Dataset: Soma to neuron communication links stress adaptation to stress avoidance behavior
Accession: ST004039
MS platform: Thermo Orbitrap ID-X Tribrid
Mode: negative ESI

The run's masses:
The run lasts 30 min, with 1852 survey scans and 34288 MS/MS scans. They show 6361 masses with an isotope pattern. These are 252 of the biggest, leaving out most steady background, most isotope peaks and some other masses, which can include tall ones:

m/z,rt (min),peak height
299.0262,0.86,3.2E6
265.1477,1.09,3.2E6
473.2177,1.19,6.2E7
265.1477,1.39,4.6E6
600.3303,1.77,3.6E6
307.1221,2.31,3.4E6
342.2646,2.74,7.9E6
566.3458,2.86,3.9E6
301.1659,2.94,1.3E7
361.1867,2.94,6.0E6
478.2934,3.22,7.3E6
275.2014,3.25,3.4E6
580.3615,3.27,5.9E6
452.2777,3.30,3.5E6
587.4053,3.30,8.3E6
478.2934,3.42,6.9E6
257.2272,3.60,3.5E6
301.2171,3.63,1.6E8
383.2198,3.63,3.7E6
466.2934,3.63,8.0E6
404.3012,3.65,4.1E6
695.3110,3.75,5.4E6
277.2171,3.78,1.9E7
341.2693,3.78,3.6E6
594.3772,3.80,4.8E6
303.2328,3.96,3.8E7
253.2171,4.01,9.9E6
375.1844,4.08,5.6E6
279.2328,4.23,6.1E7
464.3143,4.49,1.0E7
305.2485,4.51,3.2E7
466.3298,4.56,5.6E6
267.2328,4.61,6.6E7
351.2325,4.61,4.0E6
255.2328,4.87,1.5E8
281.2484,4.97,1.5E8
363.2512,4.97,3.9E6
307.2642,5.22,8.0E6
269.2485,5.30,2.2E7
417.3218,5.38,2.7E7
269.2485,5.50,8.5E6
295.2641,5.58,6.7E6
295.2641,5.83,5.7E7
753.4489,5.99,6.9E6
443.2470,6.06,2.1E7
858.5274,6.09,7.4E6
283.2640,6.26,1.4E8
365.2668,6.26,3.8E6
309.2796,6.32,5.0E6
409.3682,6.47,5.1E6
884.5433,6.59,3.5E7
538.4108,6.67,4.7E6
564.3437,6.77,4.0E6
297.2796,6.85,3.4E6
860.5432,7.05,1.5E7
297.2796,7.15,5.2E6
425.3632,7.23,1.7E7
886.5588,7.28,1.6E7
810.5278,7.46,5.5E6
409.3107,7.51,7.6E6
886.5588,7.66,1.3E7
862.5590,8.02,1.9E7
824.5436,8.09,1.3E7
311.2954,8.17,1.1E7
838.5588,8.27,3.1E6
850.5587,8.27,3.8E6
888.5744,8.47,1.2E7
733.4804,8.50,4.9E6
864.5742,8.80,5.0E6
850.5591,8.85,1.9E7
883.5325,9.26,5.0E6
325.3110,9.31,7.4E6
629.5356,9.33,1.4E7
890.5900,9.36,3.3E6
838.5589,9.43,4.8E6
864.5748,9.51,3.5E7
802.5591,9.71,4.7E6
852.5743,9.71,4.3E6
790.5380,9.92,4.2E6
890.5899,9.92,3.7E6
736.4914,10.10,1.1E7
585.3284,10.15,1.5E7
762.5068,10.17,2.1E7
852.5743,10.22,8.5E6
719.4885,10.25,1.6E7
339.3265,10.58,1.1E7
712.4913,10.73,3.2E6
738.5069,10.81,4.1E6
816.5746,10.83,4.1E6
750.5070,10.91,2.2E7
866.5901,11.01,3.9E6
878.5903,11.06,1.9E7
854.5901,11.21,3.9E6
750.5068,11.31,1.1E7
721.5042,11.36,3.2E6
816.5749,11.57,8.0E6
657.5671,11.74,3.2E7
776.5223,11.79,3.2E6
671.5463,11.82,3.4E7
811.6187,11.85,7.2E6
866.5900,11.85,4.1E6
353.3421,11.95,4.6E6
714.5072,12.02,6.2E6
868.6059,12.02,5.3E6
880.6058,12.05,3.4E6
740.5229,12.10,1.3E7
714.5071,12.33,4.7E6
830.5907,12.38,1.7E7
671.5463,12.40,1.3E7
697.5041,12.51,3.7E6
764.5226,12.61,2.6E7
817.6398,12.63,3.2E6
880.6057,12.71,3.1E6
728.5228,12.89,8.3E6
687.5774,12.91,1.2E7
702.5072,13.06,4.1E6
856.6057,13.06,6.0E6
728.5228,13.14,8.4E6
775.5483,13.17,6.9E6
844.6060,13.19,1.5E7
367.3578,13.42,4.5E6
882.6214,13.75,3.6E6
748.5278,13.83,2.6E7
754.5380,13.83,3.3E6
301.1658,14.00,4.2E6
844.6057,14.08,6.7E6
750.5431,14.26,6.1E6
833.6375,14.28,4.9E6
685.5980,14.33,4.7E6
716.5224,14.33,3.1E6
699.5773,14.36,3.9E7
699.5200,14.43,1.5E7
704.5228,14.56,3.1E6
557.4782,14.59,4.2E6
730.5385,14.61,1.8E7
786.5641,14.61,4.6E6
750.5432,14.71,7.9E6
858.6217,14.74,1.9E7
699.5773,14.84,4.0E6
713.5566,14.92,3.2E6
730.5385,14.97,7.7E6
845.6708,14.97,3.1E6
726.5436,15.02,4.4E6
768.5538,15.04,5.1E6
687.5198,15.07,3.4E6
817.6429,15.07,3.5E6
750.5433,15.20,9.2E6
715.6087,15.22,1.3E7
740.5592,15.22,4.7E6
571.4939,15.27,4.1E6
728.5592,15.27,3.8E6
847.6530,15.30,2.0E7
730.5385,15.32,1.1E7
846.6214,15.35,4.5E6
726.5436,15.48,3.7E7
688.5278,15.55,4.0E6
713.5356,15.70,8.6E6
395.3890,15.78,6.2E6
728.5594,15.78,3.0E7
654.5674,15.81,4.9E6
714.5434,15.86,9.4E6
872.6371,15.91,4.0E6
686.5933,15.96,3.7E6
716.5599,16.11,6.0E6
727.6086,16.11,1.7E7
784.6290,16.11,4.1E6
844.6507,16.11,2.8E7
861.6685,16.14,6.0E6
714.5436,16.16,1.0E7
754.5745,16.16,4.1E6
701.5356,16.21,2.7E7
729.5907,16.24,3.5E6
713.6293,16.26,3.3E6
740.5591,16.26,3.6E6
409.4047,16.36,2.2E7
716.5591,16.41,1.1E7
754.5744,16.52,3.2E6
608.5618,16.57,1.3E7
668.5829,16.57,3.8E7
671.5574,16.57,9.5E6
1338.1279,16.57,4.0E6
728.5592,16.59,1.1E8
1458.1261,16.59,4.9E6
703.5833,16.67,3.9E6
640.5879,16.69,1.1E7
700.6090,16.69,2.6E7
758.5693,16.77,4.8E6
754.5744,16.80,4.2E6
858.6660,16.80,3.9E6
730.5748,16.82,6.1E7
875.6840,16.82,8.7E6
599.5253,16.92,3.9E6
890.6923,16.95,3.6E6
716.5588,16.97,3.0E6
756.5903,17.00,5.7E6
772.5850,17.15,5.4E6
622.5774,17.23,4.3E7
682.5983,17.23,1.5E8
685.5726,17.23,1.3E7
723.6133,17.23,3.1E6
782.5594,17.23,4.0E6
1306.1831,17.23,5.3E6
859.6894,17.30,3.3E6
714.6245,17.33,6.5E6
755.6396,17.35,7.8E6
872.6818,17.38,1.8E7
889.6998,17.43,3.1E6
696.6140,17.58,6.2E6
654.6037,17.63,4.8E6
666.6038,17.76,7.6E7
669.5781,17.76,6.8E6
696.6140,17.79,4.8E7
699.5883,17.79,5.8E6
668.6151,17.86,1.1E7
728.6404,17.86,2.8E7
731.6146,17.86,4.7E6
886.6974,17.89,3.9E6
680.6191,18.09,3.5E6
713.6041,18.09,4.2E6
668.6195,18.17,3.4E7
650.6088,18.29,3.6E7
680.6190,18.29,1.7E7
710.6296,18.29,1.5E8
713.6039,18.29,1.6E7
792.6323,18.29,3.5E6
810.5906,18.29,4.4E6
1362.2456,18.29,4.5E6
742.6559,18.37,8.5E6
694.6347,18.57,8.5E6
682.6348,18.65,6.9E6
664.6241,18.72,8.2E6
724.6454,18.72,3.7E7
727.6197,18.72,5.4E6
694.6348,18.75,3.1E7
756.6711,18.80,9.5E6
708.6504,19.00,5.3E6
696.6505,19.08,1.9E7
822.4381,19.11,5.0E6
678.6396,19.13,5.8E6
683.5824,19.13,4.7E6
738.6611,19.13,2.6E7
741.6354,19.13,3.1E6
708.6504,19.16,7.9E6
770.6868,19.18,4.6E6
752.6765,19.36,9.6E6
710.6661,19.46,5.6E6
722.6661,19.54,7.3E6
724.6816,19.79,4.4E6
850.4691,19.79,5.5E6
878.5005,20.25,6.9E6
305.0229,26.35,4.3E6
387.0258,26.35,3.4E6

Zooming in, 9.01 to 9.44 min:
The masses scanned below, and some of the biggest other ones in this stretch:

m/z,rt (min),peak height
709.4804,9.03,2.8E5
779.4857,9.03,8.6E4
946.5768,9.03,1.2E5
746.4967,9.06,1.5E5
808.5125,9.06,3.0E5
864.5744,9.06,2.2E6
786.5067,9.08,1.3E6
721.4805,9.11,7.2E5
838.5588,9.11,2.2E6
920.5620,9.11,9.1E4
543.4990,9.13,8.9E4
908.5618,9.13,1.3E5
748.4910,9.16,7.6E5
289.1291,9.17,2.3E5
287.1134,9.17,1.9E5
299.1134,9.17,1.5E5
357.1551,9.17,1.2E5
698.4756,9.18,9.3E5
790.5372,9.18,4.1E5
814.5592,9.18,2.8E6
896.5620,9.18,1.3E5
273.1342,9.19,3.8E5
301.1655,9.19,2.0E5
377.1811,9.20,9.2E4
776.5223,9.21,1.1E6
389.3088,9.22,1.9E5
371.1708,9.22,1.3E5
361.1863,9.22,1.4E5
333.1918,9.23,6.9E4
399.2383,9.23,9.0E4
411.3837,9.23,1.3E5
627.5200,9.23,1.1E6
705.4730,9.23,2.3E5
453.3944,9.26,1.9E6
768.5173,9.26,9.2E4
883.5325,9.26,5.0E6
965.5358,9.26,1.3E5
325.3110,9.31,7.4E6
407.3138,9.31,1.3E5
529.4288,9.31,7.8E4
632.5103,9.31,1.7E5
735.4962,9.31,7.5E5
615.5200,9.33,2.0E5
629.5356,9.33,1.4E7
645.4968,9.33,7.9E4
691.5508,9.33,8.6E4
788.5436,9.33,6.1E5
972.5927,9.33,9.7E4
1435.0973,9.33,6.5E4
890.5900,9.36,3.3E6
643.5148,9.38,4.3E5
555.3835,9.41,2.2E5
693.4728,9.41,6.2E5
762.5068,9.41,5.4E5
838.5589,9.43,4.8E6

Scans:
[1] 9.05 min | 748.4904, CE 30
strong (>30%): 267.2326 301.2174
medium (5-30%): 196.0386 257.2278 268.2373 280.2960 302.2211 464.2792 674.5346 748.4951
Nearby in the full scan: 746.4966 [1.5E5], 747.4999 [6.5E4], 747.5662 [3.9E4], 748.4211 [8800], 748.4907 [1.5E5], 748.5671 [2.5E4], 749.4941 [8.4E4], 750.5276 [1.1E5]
The fragments point to phosphatidylethanolamine: PE 17:1_20:5, C42H72NO8P, [M-H]-.
Annotated peaks:
  m/z 196.0386 C5H11NO5P-
  m/z 257.2278 C19H29-
  m/z 267.2326 C17H31O2-
  m/z 301.2174 C20H29O2-
  m/z 464.2792 C22H43NO7P-
  m/z 748.4951 C42H71NO8P- (precursor)

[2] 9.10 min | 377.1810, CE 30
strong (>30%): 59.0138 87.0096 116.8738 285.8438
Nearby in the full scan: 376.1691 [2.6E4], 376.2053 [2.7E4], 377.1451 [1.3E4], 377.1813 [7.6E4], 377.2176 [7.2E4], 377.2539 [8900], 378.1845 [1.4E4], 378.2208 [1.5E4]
Composition C17H29O9-; not identified further.
Annotated peaks:
  m/z 59.0138 C2H3O2-
  m/z 87.0096 C3H3O3-

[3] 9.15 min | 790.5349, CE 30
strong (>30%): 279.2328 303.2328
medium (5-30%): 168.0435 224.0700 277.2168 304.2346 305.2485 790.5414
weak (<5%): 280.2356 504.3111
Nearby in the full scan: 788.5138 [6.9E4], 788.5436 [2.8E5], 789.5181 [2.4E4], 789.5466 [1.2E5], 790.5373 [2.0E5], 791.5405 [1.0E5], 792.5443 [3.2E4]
Likely formula C45H78NO8P ([M-H]-, ion C45H77NO8P-). Likely class: Glycerophospholipids.
Annotated peaks:
  m/z 168.0435 C4H11NO4P-
  m/z 224.0700 C7H15NO5P-
  m/z 277.2168 C18H29O2-
  m/z 279.2328 C18H31O2-
  m/z 303.2328 C20H31O2-
  m/z 305.2485 C20H33O2-
  m/z 790.5414 C45H77NO8P- (precursor)

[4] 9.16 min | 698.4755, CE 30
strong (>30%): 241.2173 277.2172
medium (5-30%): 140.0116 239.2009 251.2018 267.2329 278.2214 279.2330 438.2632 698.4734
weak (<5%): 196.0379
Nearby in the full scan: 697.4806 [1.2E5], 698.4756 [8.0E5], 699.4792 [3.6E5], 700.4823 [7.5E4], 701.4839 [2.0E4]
The fragments point to phosphatidylethanolamine: PE 15:0_18:3, C38H70NO8P, [M-H]-.
Annotated peaks:
  m/z 140.0116 C2H7NO4P-
  m/z 239.2009 C15H27O2-
  m/z 241.2173 C15H29O2-
  m/z 251.2018 C16H27O2-
  m/z 267.2329 C17H31O2-
  m/z 277.2172 C18H29O2-
  m/z 279.2330 C18H31O2-
  m/z 438.2632 C20H41NO7P-
  m/z 698.4734 C38H69NO8P- (precursor)

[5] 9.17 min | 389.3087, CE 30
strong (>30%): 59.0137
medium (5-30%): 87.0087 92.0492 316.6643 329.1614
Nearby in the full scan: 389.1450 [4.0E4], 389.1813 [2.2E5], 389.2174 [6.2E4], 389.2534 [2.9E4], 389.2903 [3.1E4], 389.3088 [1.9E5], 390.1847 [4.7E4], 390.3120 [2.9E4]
Tentative formulas, best first: C22H45O3S-, score 0.18. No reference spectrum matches. The spectrum may be mixed.

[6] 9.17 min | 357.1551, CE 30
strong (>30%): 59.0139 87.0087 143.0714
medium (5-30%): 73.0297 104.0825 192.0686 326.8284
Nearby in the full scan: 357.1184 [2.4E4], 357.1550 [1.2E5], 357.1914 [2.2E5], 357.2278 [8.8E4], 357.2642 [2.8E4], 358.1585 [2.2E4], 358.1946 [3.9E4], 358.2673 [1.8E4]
Composition C17H25O8-; not identified further.
Annotated peaks:
  m/z 59.0139 C2H3O2-
  m/z 73.0297 C3H5O2-
  m/z 87.0087 C3H3O3-
  m/z 143.0714 C7H11O3-

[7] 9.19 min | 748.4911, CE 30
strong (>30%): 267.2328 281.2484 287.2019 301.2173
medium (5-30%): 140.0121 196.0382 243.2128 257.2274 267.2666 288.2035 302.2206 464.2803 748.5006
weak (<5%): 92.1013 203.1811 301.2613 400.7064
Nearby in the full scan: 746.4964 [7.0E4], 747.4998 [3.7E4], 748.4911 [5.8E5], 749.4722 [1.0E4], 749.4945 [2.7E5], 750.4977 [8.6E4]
Level 3: PE 37:6 | C42H72NO8P | [M-H]-. Sum composition; the individual chains are not resolved.
Annotated peaks:
  m/z 140.0121 C2H7NO4P-
  m/z 196.0382 C5H11NO5P-
  m/z 203.1811 C15H23-
  m/z 257.2274 C19H29-
  m/z 267.2328 C17H31O2-
  m/z 281.2484 C18H33O2-
  m/z 287.2019 C19H27O2-
  m/z 301.2173 C20H29O2-
  m/z 748.5006 C42H71NO8P- (precursor)

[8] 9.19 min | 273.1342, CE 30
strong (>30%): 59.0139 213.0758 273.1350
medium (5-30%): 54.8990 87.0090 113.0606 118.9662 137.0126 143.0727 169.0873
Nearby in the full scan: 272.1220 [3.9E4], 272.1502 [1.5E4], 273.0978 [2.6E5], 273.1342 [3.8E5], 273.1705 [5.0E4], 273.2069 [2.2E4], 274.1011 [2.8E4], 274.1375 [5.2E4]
Composition C13H21O6-; not identified further.
Annotated peaks:
  m/z 59.0139 C2H3O2-
  m/z 87.0090 C3H3O3- (loss of C10H18O3)
  m/z 113.0606 C6H9O2- (loss of C7H12O4)
  m/z 169.0873 C9H13O3- (loss of C4H8O3)
  m/z 213.0758 C10H13O5- (loss of C3H8O)
  m/z 273.1350 C13H21O6- (precursor)

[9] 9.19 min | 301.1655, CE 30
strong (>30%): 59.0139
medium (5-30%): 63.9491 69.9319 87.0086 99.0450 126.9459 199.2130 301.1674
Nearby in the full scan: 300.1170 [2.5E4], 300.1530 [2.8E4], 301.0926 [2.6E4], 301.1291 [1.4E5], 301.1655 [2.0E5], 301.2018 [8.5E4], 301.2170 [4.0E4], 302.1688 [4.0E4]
Composition C15H25O6-; not identified further.
Annotated peaks:
  m/z 59.0139 C2H3O2-
  m/z 87.0086 C3H3O3-
  m/z 99.0450 C5H7O2-
  m/z 301.1674 C15H25O6- (precursor)

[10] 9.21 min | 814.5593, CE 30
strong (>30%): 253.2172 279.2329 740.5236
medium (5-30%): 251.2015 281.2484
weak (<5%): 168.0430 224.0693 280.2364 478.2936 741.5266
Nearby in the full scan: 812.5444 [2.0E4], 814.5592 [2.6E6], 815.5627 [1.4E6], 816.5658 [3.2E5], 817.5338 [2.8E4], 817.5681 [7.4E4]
Fragments are those of a phosphatidylcholine. Mass fits PC 16:1_18:2, C42H78NO8P, as [M+CH3COO]-. Chain lengths come from the fragments; sn-positions and double-bond positions are open.
Annotated peaks:
  m/z 168.0430 C4H11NO4P-
  m/z 251.2015 C16H27O2-
  m/z 253.2172 C16H29O2-
  m/z 279.2329 C18H31O2-
  m/z 281.2484 C18H33O2-
  m/z 478.2936 C23H45NO7P-
  m/z 740.5236 C41H75NO8P- (loss of C3H6O2)

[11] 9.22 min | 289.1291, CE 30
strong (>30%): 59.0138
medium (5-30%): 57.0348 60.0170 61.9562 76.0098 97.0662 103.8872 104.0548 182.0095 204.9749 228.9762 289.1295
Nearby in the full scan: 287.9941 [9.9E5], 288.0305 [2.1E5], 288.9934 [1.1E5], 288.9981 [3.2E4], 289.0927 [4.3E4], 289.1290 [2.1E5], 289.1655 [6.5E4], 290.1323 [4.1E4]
Composition C13H21O7-; not identified further. A better scan would help confirm this. The spectrum may be mixed.
Annotated peaks:
  m/z 57.0348 C3H5O-
  m/z 59.0138 C2H3O2-
  m/z 97.0662 C6H9O- (loss of C7H12O6)
  m/z 289.1295 C13H21O7- (precursor)

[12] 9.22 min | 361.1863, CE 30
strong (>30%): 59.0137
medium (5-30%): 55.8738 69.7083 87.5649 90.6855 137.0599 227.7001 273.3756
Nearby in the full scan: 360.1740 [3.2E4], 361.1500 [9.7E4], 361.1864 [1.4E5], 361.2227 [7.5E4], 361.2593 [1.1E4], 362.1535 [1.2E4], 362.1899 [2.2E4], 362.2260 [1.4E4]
Composition C17H29O8-; not identified further. A better scan would help confirm this. The spectrum may be mixed.
Annotated peaks:
  m/z 59.0137 C2H3O2-
  m/z 137.0599 C8H9O2-

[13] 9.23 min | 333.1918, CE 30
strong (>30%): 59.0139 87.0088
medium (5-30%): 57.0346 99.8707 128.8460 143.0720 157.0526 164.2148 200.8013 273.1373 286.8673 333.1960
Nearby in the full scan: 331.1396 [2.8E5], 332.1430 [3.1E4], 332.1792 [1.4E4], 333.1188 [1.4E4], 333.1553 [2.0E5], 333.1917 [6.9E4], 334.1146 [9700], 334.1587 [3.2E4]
Composition C16H29O7-; not identified further. Another ion of the same compound would help confirm this.
Annotated peaks:
  m/z 57.0346 C3H5O-
  m/z 59.0139 C2H3O2-
  m/z 87.0088 C3H3O3-
  m/z 143.0720 C7H11O3- (loss of C9H18O4)

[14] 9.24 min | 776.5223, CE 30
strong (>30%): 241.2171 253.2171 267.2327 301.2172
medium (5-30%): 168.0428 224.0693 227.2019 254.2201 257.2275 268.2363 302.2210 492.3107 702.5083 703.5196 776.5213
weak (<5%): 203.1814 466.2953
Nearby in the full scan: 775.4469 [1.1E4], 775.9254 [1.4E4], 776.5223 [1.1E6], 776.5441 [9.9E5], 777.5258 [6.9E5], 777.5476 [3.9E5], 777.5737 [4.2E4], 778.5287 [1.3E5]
Elutes with scan 10, and the two masses fit one molecule, C42H78NO8P, as [M+CH3COO]- there and [M+Na-2H]- here. From this scan alone: Likely formula C44H76NO8P ([M-H]-, ion C44H75NO8P-). Likely class: Glycerophospholipids.
Annotated peaks:
  m/z 168.0428 C4H11NO4P-
  m/z 224.0693 C7H15NO5P-
  m/z 227.2019 C14H27O2-
  m/z 241.2171 C15H29O2-
  m/z 253.2171 C16H29O2-
  m/z 257.2275 C19H29-
  m/z 267.2327 C17H31O2-
  m/z 301.2172 C20H29O2-
  m/z 492.3107 C24H47NO7P-
  m/z 776.5213 C44H75NO8P- (precursor)

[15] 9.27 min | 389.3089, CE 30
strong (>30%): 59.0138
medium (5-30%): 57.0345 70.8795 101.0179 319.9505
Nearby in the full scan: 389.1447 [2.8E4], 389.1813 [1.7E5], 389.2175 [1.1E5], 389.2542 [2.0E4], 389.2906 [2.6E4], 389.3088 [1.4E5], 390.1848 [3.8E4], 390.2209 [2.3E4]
Tentative formulas, best first: C22H45O3S-, score 0.23. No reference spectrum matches. The spectrum may be mixed.

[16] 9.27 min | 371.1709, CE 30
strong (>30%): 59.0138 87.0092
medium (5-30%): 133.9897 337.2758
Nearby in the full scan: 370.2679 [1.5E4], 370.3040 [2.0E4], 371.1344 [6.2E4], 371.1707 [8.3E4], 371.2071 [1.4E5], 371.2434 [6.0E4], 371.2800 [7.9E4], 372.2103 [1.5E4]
Best ion formula, uncertain: C18H27O8-. The spectrum may be mixed.
Annotated peaks:
  m/z 59.0138 C2H3O2-
  m/z 87.0092 C3H3O3-

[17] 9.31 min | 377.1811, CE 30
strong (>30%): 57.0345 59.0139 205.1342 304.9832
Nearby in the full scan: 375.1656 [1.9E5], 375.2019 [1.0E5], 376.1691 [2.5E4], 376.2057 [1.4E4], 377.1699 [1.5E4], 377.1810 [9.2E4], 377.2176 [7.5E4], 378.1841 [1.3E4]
Best ion formula, uncertain: C17H29O9-.
Annotated peaks:
  m/z 57.0345 C3H5O-
  m/z 59.0139 C2H3O2-

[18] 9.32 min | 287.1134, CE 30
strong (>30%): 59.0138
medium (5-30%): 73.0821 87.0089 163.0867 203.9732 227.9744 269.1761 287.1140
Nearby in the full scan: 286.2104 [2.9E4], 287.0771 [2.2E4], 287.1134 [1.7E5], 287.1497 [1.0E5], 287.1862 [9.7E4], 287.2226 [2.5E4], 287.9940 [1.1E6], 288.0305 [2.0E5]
Best ion formula, uncertain: C13H19O7-. The spectrum may be mixed.
Annotated peaks:
  m/z 59.0138 C2H3O2-
  m/z 87.0089 C3H3O3-
  m/z 287.1140 C13H19O7- (precursor)

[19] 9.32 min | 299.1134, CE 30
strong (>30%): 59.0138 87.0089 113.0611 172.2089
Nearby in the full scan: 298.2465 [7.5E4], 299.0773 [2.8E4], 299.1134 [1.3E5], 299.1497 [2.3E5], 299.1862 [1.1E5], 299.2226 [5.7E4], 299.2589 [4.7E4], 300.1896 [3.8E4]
Best ion formula, uncertain: C14H19O7-. The spectrum may be mixed.
Annotated peaks:
  m/z 59.0138 C2H3O2-
  m/z 87.0089 C3H3O3-
  m/z 113.0611 C6H9O2- (loss of C8H10O5)

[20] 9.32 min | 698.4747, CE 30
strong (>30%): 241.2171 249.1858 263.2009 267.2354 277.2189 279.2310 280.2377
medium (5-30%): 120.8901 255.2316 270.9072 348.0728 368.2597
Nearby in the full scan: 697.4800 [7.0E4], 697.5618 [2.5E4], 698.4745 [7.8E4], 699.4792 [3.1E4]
Composition C38H69NO8P-; not identified further. A better scan would help confirm this.

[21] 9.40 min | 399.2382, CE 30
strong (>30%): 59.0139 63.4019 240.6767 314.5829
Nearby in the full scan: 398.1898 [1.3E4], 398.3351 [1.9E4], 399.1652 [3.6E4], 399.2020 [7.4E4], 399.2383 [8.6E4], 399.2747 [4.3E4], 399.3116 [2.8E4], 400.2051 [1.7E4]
Composition C21H35O7-; not identified further. A better scan would help confirm this. The spectrum may be mixed.
Annotated peaks:
  m/z 59.0139 C2H3O2-

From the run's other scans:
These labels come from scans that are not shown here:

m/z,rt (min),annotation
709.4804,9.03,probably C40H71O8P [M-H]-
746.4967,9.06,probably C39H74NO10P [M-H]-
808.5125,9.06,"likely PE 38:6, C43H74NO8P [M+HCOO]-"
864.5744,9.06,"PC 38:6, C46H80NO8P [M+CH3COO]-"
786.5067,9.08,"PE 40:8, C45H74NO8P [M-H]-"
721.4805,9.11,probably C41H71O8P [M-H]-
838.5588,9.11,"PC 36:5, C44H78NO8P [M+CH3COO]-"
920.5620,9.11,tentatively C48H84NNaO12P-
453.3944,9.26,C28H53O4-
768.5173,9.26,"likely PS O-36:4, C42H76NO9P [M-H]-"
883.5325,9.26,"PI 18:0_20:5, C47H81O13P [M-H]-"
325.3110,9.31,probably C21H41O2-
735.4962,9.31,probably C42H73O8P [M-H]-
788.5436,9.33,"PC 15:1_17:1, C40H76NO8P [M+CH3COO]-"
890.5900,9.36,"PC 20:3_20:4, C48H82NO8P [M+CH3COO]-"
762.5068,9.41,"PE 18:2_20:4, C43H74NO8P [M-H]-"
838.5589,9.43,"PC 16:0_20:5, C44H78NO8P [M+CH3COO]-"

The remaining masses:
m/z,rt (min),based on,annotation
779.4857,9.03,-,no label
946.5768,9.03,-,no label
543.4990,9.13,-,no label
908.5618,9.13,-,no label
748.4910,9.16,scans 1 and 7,"PE 17:1_20:5, C42H72NO8P [M-H]-"
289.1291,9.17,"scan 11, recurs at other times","probably C13H21O7- (the spectrum may be mixed) (perhaps background, or a peak's tail)"
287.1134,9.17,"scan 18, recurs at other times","tentatively C13H19O7- (the spectrum may be mixed) (perhaps background, or a peak's tail)"
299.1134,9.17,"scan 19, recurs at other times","tentatively C14H19O7- (the spectrum may be mixed) (perhaps background, or a peak's tail)"
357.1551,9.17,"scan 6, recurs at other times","C17H25O8- (perhaps background, or a peak's tail)"
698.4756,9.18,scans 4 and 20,"PE 15:0_18:3, C38H70NO8P [M-H]-"
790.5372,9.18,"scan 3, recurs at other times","probably C45H78NO8P [M-H]- (perhaps background, or a peak's tail)"
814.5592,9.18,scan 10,"PC 16:1_18:2, C42H78NO8P [M+CH3COO]-"
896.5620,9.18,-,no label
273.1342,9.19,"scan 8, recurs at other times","C13H21O6- (perhaps background, or a peak's tail)"
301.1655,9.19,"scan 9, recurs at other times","C15H25O6- (perhaps background, or a peak's tail)"
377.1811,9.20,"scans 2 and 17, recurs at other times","C17H29O9- (perhaps background, or a peak's tail)"
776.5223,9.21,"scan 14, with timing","probably C44H76NO8P [M-H]-, though it may just be [M+Na-2H]- of the molecule that gives 814.5592 (PC 16:1_18:2)"
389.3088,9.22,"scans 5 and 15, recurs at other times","no label (perhaps background, or a peak's tail)"
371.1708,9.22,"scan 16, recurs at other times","tentatively C18H27O8- (the spectrum may be mixed) (perhaps background, or a peak's tail)"
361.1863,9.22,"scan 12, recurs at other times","probably C17H29O8- (the spectrum may be mixed) (perhaps background, or a peak's tail)"
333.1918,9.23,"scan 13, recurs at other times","probably C16H29O7- (perhaps background, or a peak's tail)"
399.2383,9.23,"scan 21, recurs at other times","probably C21H35O7- (the spectrum may be mixed) (perhaps background, or a peak's tail)"
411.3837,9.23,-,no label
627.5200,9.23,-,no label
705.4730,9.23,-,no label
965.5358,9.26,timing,probably [M-H+CH3COONa]- of the molecule that gives 883.5325 (PI 18:0_20:5)
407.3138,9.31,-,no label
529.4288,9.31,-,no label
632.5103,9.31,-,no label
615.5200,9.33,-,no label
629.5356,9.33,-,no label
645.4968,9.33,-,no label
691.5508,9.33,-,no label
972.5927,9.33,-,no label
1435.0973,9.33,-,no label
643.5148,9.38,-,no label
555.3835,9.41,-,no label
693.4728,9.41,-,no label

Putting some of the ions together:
- At 9.26 min, 2 masses probably come from one molecule, PI 18:0_20:5 (C47H81O13P): 883.5325 [M-H]- and 965.5358 [M-H+CH3COONa]-.